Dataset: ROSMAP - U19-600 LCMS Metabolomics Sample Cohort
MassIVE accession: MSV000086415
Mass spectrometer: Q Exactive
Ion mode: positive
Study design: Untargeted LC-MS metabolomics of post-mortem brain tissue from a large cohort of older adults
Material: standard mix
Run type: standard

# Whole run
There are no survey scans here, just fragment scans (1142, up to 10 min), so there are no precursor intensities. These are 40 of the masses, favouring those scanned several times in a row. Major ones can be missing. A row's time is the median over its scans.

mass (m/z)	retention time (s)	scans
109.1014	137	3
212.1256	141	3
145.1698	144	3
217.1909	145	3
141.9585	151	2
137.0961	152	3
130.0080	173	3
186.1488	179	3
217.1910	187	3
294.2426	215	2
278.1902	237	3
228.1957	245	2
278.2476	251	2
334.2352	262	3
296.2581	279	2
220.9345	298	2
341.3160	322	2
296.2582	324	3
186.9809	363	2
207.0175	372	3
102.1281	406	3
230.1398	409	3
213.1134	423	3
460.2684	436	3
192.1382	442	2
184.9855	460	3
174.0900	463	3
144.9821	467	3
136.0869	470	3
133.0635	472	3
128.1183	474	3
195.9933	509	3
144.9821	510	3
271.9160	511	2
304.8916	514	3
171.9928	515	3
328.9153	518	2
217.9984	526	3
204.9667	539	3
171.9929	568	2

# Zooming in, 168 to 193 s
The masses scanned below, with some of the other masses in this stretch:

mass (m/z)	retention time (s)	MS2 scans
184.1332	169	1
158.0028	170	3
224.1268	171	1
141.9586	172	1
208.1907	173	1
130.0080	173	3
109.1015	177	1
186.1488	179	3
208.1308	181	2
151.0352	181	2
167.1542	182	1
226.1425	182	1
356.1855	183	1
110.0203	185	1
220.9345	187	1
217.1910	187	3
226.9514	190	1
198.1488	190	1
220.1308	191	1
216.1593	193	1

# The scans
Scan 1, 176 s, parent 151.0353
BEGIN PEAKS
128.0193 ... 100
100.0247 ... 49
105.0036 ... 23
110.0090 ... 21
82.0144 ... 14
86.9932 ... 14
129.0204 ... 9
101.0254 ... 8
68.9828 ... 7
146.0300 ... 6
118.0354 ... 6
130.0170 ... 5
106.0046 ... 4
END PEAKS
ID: Likely magnesium adduct ion: MgC5H7N2O2+.

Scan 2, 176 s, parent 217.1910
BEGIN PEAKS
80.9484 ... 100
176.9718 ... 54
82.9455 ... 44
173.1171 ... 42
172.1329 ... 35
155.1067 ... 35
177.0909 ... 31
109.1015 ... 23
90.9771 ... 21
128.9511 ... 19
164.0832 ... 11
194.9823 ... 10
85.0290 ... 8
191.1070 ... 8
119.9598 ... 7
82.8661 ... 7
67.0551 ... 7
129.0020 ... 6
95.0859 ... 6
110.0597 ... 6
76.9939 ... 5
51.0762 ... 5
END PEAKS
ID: Ion formula probably C11H25N2O2+. This ion alone may not settle the call. Some main peaks are unassigned, so the spectrum may be mixed.

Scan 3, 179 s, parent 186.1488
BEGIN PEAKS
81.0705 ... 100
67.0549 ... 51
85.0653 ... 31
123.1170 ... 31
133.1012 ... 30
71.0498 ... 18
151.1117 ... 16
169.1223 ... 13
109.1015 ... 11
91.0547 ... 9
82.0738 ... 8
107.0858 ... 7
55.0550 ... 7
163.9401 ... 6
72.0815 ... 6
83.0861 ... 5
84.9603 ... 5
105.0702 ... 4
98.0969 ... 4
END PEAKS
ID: Likely formula C10H16O2 ([M+NH4]+, ion C10H20NO2+).
Peak assignments:
169.1223 = C10H17O2+ loss of NH3
151.1117 = C10H15O+ loss of H2O + NH3
133.1012 = C10H13+ loss of 2 H2O + NH3
123.1170 = C9H15+ loss of CH5NO2
109.1015 = C8H13+ loss of C2H7NO2
107.0858 = C8H11+
105.0702 = C8H9+
91.0547 = C7H7+
85.0653 = C5H9O+ loss of C5H11NO
83.0861 = C6H11+ loss of C4H9NO2
81.0705 = C6H9+ loss of C4H11NO2
71.0498 = C4H7O+ loss of C6H13NO
67.0549 = C5H7+ loss of C5H13NO2
55.0550 = C4H7+ loss of C6H13NO2

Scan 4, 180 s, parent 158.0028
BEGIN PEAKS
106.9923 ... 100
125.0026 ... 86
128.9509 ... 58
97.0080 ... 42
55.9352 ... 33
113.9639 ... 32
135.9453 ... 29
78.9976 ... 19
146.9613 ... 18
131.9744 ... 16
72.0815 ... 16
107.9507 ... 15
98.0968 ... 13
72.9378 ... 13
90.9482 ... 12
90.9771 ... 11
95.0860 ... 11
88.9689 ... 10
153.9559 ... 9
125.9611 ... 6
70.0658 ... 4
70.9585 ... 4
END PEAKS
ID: Likely iron adduct ion: FeC5H10O2+. A better scan would help confirm this.

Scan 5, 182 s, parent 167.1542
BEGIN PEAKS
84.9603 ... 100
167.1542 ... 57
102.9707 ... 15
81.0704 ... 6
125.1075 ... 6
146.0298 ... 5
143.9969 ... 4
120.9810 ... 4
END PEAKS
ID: Ion formula probably C10H19N2+. This spectrum alone may not be enough to confirm it. Some main peaks are unassigned, so the spectrum may be mixed.

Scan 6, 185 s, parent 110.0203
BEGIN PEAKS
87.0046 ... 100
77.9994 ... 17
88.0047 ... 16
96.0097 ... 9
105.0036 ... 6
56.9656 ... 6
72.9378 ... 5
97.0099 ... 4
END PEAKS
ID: Reads as inorganic or metal-containing ion. A better scan would help confirm this.

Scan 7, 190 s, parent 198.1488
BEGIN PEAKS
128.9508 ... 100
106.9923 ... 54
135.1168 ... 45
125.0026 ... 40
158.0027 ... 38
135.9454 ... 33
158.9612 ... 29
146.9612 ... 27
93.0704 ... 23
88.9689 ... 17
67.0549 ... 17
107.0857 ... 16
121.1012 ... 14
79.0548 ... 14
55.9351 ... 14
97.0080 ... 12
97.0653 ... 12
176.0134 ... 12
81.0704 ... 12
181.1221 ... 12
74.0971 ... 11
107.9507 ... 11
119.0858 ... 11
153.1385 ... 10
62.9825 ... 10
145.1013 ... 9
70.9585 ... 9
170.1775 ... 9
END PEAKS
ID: Ion formula probably C11H20NO2+. A better scan would help confirm this. Some main peaks are unassigned, so the spectrum may be mixed.

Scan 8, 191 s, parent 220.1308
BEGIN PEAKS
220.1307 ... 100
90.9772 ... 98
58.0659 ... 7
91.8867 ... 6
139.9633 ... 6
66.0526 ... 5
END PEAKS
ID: Reads as inorganic or metal-containing ion. A better scan would help confirm this.

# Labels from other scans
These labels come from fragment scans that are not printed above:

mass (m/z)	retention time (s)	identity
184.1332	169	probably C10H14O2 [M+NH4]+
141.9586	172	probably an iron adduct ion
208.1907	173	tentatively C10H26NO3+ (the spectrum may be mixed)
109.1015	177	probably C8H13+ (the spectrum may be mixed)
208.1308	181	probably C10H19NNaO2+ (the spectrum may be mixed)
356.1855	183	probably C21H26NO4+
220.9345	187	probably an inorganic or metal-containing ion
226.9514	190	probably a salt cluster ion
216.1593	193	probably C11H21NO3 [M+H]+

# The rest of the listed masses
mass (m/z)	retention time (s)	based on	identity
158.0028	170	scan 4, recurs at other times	probably an iron adduct ion (perhaps background, or a peak's tail)
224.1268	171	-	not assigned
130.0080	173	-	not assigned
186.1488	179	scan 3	probably C10H16O2 [M+NH4]+
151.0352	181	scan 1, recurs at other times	probably a magnesium adduct ion (perhaps background, or a peak's tail)
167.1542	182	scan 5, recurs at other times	tentatively C10H19N2+ (the spectrum may be mixed) (perhaps background, or a peak's tail)
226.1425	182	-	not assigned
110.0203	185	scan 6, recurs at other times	probably an inorganic or metal-containing ion (perhaps background, or a peak's tail)
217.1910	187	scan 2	tentatively C11H25N2O2+ (the spectrum may be mixed)
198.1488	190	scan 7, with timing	probably [M+H-H2O]+ of the molecule that gives 216.1593 (C11H21NO3)
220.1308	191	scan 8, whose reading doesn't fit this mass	not assigned

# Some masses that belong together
- At 193 s, 2 masses probably come from one molecule, C11H21NO3: 216.1593 [M+H]+ and 198.1488 [M+H-H2O]+.